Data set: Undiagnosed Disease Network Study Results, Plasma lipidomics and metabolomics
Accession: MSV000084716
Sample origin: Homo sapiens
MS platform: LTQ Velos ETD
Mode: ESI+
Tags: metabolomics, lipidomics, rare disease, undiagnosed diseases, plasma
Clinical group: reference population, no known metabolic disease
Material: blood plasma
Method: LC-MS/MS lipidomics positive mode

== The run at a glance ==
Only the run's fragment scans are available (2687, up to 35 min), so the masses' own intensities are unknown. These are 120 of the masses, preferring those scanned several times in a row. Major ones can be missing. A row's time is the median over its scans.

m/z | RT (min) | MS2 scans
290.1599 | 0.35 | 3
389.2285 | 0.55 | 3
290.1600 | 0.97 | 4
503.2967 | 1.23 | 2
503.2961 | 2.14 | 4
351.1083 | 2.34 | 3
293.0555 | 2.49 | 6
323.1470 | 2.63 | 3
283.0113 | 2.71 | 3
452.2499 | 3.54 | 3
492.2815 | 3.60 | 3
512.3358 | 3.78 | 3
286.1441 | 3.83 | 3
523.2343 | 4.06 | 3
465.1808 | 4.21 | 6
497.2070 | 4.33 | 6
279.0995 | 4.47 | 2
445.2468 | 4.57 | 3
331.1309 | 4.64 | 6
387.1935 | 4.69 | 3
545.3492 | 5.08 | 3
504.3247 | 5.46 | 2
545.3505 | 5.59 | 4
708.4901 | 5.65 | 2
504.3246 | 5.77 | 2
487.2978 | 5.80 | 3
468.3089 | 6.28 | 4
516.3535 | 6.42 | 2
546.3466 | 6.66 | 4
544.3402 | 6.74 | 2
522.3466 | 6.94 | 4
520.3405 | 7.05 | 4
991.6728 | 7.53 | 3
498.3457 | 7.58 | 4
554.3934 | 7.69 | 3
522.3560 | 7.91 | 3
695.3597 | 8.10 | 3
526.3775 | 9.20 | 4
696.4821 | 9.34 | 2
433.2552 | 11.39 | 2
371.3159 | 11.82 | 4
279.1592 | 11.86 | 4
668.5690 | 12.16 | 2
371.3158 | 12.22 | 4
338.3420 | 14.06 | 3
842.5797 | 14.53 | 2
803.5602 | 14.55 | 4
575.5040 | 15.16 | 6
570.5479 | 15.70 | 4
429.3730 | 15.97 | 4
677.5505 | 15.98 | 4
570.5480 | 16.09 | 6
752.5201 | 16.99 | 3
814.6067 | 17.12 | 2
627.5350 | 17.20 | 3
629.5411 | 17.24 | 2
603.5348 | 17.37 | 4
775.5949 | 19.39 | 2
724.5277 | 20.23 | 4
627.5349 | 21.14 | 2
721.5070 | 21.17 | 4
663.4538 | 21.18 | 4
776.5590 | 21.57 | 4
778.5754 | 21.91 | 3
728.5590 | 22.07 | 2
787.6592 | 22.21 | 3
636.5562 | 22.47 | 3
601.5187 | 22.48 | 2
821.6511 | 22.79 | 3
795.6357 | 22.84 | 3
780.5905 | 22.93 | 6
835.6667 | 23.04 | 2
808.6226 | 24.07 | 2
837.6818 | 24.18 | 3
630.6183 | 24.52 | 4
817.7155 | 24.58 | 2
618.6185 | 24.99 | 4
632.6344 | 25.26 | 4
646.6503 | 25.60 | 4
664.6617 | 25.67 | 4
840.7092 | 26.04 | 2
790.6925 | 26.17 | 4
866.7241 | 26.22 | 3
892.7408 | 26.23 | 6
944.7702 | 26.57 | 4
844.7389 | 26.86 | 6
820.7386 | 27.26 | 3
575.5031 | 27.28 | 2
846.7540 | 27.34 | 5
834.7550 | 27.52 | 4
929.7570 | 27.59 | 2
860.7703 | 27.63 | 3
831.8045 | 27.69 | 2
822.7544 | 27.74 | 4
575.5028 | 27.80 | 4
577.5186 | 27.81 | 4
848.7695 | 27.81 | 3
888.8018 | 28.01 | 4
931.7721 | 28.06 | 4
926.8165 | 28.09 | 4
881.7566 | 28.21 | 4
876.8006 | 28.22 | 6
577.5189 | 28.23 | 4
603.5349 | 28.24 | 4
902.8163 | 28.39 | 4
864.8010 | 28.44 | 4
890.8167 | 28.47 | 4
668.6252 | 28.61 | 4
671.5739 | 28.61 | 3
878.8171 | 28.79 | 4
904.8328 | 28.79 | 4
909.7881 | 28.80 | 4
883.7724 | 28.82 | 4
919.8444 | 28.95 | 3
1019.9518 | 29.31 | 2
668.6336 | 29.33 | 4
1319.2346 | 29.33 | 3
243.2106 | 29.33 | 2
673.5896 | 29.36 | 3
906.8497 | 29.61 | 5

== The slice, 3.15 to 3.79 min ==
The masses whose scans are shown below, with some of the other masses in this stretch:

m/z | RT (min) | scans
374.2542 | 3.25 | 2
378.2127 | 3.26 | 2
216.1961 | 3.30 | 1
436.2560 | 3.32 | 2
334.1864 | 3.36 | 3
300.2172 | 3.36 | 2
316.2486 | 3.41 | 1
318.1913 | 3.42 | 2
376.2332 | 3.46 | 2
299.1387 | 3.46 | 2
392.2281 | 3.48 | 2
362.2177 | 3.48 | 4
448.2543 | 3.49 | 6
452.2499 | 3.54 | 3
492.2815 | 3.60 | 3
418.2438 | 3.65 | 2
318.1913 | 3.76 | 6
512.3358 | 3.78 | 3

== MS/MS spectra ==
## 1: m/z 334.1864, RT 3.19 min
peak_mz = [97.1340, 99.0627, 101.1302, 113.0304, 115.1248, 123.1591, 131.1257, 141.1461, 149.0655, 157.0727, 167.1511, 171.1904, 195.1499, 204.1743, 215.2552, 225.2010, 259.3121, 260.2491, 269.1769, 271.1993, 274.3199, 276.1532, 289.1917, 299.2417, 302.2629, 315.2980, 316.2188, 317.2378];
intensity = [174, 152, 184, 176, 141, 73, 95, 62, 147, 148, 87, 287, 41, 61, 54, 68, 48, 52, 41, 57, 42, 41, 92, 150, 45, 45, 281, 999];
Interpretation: Composition C15H28NO7+; not identified further. A better scan would help confirm this. Some main peaks are unassigned, so the spectrum may be mixed.

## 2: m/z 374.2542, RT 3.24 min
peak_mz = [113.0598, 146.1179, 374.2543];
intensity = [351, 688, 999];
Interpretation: Ranked ion formulas (unconfirmed): C19H36NO6+ 0.90. Assuming C19H36NO6+: fragments: 146.1179 C7H16NO2+, 113.0598 C6H9O2+.

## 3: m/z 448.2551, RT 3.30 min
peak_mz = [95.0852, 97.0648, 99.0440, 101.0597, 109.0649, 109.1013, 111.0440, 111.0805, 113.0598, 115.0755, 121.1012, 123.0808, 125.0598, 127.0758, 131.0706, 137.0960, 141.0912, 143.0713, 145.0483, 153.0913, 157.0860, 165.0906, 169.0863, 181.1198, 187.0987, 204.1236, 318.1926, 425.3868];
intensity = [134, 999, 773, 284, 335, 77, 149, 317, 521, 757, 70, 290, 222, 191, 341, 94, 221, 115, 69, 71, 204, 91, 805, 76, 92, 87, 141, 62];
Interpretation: Best ion formula, uncertain: C21H38NO9+. Estimated probability 0.59.
Fragment ions:
- 95.0852 C7H11+
- 97.0648 C6H9O+
- 99.0440 C5H7O2+
- 101.0597 C5H9O2+
- 109.0649 C7H9O+
- 109.1013 C8H13+
- 111.0440 C6H7O2+
- 111.0805 C7H11O+
- 113.0598 C6H9O2+
- 115.0755 C6H11O2+
- 121.1012 C9H13+
- 123.0808 C8H11O+
- 125.0598 C7H9O2+
- 127.0758 C7H11O2+
- 131.0706 C6H11O3+
- 137.0960 C9H13O+
- 141.0912 C8H13O2+
- 143.0713 C7H11O3+
- 153.0913 C9H13O2+
- 157.0860 C8H13O3+
- 165.0906 C10H13O2+
- 169.0863 C9H13O3+
- 204.1236 C9H18NO4+
- 318.1926 C15H28NO6+ loss of C6H10O3

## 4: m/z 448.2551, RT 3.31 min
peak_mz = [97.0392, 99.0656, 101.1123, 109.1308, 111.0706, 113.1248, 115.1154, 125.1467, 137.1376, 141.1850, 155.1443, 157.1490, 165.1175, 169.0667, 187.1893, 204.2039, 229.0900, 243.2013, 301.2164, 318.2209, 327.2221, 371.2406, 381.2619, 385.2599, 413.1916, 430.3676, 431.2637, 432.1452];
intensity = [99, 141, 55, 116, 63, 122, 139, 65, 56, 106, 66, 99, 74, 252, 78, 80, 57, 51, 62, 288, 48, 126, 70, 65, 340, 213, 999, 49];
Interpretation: Best ion formula, uncertain: C21H38NO9+. A better scan would help confirm this. Some main peaks are unassigned, so the spectrum may be mixed.

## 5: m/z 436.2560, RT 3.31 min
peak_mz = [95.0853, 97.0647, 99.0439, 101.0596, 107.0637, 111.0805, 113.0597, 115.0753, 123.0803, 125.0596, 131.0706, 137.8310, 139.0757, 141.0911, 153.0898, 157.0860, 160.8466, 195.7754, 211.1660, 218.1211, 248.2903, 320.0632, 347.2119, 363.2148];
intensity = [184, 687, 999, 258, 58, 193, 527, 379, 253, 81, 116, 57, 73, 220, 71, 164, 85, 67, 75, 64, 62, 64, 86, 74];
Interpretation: Best ion formula, uncertain: C20H38NO9+. A better scan would help confirm this. Estimated probability 0.73.
Fragment ions:
- 95.0853 C7H11+
- 97.0647 C6H9O+
- 99.0439 C5H7O2+
- 101.0596 C5H9O2+
- 111.0805 C7H11O+
- 113.0597 C6H9O2+
- 115.0753 C6H11O2+
- 123.0803 C8H11O+
- 125.0596 C7H9O2+
- 131.0706 C6H11O3+
- 139.0757 C8H11O2+
- 141.0911 C8H13O2+
- 157.0860 C8H13O3+

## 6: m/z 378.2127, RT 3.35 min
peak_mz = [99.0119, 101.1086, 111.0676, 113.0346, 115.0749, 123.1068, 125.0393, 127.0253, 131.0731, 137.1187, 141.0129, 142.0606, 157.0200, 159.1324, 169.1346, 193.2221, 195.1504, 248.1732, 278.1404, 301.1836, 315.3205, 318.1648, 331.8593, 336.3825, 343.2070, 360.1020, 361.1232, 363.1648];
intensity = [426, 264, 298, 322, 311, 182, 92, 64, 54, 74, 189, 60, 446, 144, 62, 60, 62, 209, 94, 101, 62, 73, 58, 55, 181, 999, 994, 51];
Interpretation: Best ion formula, uncertain: C17H32NO8+. A better scan would help confirm this. Some main peaks are unassigned, so the spectrum may be mixed.

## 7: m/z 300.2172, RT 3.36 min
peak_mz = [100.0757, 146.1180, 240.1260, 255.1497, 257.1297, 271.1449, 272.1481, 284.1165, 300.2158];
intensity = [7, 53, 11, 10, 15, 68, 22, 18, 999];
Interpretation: Best ion formula, uncertain: C16H30NO4+. A better scan would help confirm this.

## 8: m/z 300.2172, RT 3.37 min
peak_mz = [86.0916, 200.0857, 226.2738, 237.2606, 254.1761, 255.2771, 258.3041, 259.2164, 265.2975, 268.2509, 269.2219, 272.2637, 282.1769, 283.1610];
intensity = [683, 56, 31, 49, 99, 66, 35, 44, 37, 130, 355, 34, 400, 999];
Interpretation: Best ion formula, uncertain: C16H30NO4+. A better scan would help confirm this. Some main peaks are unassigned, so the spectrum may be mixed.

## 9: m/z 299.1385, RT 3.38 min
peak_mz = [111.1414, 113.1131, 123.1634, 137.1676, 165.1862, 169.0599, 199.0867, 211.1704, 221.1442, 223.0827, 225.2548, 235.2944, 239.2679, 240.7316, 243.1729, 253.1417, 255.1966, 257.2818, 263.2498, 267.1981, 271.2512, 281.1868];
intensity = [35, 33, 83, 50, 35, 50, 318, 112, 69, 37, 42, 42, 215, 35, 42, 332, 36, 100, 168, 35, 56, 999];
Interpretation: Best ion formula, uncertain: C17H19N2O3+. A better scan would help confirm this. Some main peaks are unassigned, so the spectrum may be mixed.

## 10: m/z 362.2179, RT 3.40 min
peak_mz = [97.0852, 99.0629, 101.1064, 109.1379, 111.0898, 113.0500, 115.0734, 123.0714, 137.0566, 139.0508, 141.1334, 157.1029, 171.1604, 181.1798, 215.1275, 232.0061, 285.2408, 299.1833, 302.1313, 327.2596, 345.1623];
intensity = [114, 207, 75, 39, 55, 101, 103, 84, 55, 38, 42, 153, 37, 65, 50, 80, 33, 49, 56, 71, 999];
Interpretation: Composition C17H32NO7+; not identified further. A better scan would help confirm this. Some main peaks are unassigned, so the spectrum may be mixed.

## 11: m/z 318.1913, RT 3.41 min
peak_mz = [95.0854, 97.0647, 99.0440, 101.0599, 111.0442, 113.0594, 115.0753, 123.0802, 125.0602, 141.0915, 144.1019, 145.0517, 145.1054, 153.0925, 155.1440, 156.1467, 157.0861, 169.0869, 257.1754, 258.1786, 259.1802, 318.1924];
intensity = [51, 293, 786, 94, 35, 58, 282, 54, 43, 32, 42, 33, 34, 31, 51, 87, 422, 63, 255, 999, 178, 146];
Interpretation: Ion C15H28NO6+, likely [M+NH4]+ of C15H24O6; structure open. Estimated probability 0.87.
Fragment ions:
- 95.0854 C7H11+
- 97.0647 C6H9O+
- 99.0440 C5H7O2+
- 101.0599 C5H9O2+
- 113.0594 C6H9O2+
- 115.0753 C6H11O2+
- 123.0802 C8H11O+ loss of C7H17NO5
- 125.0602 C7H9O2+ loss of C8H19NO4
- 155.1440 C10H19O+ loss of C5H9NO5
- 157.0861 C8H13O3+ loss of C7H15NO3
- 169.0869 C9H13O3+ loss of C6H15NO3
- 257.1754 C14H25O4+ loss of CH3NO2
- 318.1924 precursor

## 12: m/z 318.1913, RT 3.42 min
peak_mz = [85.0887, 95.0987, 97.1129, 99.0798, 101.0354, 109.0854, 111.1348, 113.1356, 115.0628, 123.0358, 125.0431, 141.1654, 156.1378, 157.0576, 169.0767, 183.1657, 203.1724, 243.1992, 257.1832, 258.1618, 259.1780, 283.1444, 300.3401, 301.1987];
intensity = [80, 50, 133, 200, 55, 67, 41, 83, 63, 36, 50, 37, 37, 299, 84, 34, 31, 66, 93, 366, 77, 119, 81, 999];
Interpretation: Composition C15H28NO6+; not identified further. A better scan would help confirm this. Some main peaks are unassigned, so the spectrum may be mixed.

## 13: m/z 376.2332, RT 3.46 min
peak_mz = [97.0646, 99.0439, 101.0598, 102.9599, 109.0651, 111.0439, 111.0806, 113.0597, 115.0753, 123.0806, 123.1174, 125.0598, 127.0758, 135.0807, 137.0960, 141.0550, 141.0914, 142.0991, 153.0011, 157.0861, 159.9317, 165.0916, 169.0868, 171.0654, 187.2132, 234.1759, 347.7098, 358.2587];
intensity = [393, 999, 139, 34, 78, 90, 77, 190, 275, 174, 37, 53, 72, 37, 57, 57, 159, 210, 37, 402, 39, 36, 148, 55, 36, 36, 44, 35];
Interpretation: Best ion formula, uncertain: C18H34NO7+. A better scan would help confirm this. Estimated probability 0.80.
Fragment ions:
- 97.0646 C6H9O+
- 99.0439 C5H7O2+
- 101.0598 C5H9O2+
- 109.0651 C7H9O+
- 111.0439 C6H7O2+
- 111.0806 C7H11O+
- 113.0597 C6H9O2+
- 115.0753 C6H11O2+
- 123.0806 C8H11O+
- 125.0598 C7H9O2+
- 127.0758 C7H11O2+
- 137.0960 C9H13O+
- 141.0550 C7H9O3+
- 141.0914 C8H13O2+
- 157.0861 C8H13O3+
- 169.0868 C9H13O3+
- 171.0654 C8H11O4+

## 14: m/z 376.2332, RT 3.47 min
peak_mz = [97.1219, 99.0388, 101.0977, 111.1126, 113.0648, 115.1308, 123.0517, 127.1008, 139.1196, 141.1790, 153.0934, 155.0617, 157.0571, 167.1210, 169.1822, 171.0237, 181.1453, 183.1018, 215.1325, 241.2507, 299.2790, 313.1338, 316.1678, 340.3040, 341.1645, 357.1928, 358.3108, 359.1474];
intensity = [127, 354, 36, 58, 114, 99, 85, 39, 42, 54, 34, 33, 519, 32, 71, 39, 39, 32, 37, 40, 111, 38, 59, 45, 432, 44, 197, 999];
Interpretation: Composition C18H34NO7+; not identified further. A better scan would help confirm this. Some main peaks are unassigned, so the spectrum may be mixed.

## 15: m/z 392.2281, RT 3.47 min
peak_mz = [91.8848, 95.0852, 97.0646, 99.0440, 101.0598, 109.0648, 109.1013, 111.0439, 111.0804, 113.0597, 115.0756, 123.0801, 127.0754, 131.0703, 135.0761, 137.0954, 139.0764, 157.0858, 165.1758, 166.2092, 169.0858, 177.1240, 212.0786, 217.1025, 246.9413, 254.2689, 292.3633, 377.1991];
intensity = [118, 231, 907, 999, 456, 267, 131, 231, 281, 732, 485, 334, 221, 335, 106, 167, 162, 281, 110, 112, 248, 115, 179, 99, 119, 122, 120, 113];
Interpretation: Best ion formula, uncertain: C18H34NO8+. Estimated probability 0.64.
Fragment ions:
- 95.0852 C7H11+
- 97.0646 C6H9O+
- 99.0440 C5H7O2+
- 101.0598 C5H9O2+
- 109.0648 C7H9O+
- 109.1013 C8H13+
- 111.0439 C6H7O2+
- 111.0804 C7H11O+
- 113.0597 C6H9O2+
- 115.0756 C6H11O2+
- 123.0801 C8H11O+
- 127.0754 C7H11O2+
- 131.0703 C6H11O3+
- 137.0954 C9H13O+
- 139.0764 C8H11O2+
- 157.0858 C8H13O3+
- 169.0858 C9H13O3+

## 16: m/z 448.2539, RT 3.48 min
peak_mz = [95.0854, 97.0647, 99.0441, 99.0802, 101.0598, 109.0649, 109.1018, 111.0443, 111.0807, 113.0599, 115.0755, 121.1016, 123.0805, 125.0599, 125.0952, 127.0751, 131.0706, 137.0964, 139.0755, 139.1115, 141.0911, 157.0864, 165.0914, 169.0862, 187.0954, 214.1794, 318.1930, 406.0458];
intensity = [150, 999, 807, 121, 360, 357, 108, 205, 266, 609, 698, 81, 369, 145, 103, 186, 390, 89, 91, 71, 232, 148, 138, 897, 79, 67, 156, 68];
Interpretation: Best ion formula, uncertain: C21H38NO9+. A better scan would help confirm this. Estimated probability 0.71.
Fragment ions:
- 95.0854 C7H11+
- 97.0647 C6H9O+
- 99.0441 C5H7O2+
- 99.0802 C6H11O+
- 101.0598 C5H9O2+
- 109.0649 C7H9O+
- 109.1018 C8H13+
- 111.0443 C6H7O2+
- 111.0807 C7H11O+
- 113.0599 C6H9O2+
- 115.0755 C6H11O2+
- 121.1016 C9H13+
- 123.0805 C8H11O+
- 125.0599 C7H9O2+
- 127.0751 C7H11O2+
- 131.0706 C6H11O3+
- 137.0964 C9H13O+
- 139.0755 C8H11O2+
- 139.1115 C9H15O+
- 141.0911 C8H13O2+
- 157.0864 C8H13O3+
- 165.0914 C10H13O2+
- 169.0862 C9H13O3+
- 214.1794 C12H24NO2+
- 318.1930 C15H28NO6+ loss of C6H10O3

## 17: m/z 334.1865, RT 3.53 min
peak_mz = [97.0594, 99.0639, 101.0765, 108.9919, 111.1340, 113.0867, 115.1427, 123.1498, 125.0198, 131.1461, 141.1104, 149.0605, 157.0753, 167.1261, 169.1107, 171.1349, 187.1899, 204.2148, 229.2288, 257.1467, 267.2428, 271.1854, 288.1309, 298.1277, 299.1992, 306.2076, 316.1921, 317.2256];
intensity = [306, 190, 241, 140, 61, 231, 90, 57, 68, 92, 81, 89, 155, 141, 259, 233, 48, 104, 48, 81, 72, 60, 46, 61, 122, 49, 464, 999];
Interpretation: Composition C15H28NO7+; not identified further. A better scan would help confirm this. Some main peaks are unassigned, so the spectrum may be mixed.

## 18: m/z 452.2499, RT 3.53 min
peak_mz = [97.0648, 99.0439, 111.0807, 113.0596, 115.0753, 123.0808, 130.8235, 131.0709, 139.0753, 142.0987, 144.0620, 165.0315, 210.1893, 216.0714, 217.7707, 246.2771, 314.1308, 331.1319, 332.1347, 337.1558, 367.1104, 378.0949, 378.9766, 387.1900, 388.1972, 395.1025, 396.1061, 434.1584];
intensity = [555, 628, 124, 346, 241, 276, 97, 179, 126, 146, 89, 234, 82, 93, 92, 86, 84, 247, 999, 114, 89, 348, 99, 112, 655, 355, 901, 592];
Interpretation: Small ions: 131.0709 C6H11O3+, 123.0808 C8H11O+, 111.0807 C7H11O+, 97.0648 C6H9O+.

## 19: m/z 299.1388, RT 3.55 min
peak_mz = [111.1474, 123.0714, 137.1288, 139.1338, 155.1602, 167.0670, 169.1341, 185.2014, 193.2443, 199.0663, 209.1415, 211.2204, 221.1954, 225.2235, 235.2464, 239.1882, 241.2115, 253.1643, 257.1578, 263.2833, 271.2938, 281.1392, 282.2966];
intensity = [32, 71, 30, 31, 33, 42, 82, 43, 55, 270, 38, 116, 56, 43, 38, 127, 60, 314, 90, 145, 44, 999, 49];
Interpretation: Best ion formula, uncertain: C17H19N2O3+. A better scan would help confirm this. Some main peaks are unassigned, so the spectrum may be mixed.

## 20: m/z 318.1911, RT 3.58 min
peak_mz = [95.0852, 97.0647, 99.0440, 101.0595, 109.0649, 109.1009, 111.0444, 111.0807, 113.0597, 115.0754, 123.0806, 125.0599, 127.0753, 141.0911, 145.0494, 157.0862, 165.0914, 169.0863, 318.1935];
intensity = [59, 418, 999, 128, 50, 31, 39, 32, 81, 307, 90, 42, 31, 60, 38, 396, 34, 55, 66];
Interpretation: Ion C15H28NO6+, likely [M+NH4]+ of C15H24O6; structure open. Estimated probability 0.87.
Candidates for C15H24O6 [M+NH4]+, with the chance of each:
- CC=COC1C(C2COC(C)(C)O2)OC2OC(C)(C)OC21, p=11%
- something else, p=89%
Fragment ions:
- 95.0852 C7H11+
- 97.0647 C6H9O+
- 99.0440 C5H7O2+
- 101.0595 C5H9O2+
- 109.0649 C7H9O+
- 113.0597 C6H9O2+
- 115.0754 C6H11O2+
- 123.0806 C8H11O+ loss of C7H17NO5
- 125.0599 C7H9O2+ loss of C8H19NO4
- 141.0911 C8H13O2+ loss of C7H15NO4
- 157.0862 C8H13O3+ loss of C7H15NO3
- 169.0863 C9H13O3+ loss of C6H15NO3
- 318.1935 precursor

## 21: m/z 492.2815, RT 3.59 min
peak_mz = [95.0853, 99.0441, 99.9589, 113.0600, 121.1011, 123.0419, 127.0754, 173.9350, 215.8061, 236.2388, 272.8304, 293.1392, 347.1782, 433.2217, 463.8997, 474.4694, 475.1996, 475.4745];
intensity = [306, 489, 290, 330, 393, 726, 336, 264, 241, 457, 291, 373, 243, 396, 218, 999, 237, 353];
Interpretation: Composition C23H42NO10+; not identified further. A better scan would help confirm this.

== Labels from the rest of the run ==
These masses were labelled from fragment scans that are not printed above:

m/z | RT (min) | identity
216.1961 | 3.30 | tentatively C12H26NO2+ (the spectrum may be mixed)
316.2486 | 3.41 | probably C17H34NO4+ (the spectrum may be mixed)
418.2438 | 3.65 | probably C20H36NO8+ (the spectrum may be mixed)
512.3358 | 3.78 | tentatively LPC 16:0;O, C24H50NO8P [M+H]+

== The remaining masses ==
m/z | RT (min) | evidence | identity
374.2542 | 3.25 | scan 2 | unknown
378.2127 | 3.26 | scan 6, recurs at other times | tentatively C17H32NO8+ (the spectrum may be mixed) (perhaps background, or a peak's tail)
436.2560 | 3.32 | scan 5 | tentatively C20H38NO9+
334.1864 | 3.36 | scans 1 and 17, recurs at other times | probably C15H28NO7+ (the spectrum may be mixed) (perhaps background, or a peak's tail)
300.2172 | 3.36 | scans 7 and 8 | tentatively C16H30NO4+
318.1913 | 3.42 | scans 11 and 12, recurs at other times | probably C15H24O6 [M+NH4]+ (perhaps background, or a peak's tail)
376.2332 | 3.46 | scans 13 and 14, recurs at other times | tentatively C18H34NO7+ (perhaps background, or a peak's tail)
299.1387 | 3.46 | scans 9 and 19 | tentatively C17H19N2O3+ (the spectrum may be mixed)
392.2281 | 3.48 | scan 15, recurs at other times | tentatively C18H34NO8+ (perhaps background, or a peak's tail)
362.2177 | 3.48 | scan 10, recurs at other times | probably C17H32NO7+ (the spectrum may be mixed) (perhaps background, or a peak's tail)
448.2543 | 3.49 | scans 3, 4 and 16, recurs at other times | tentatively C21H38NO9+ (perhaps background, or a peak's tail)
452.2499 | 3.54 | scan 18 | unknown
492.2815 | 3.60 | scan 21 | probably C23H42NO10+
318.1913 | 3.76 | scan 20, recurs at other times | probably C15H24O6 [M+NH4]+ (perhaps background, or a peak's tail)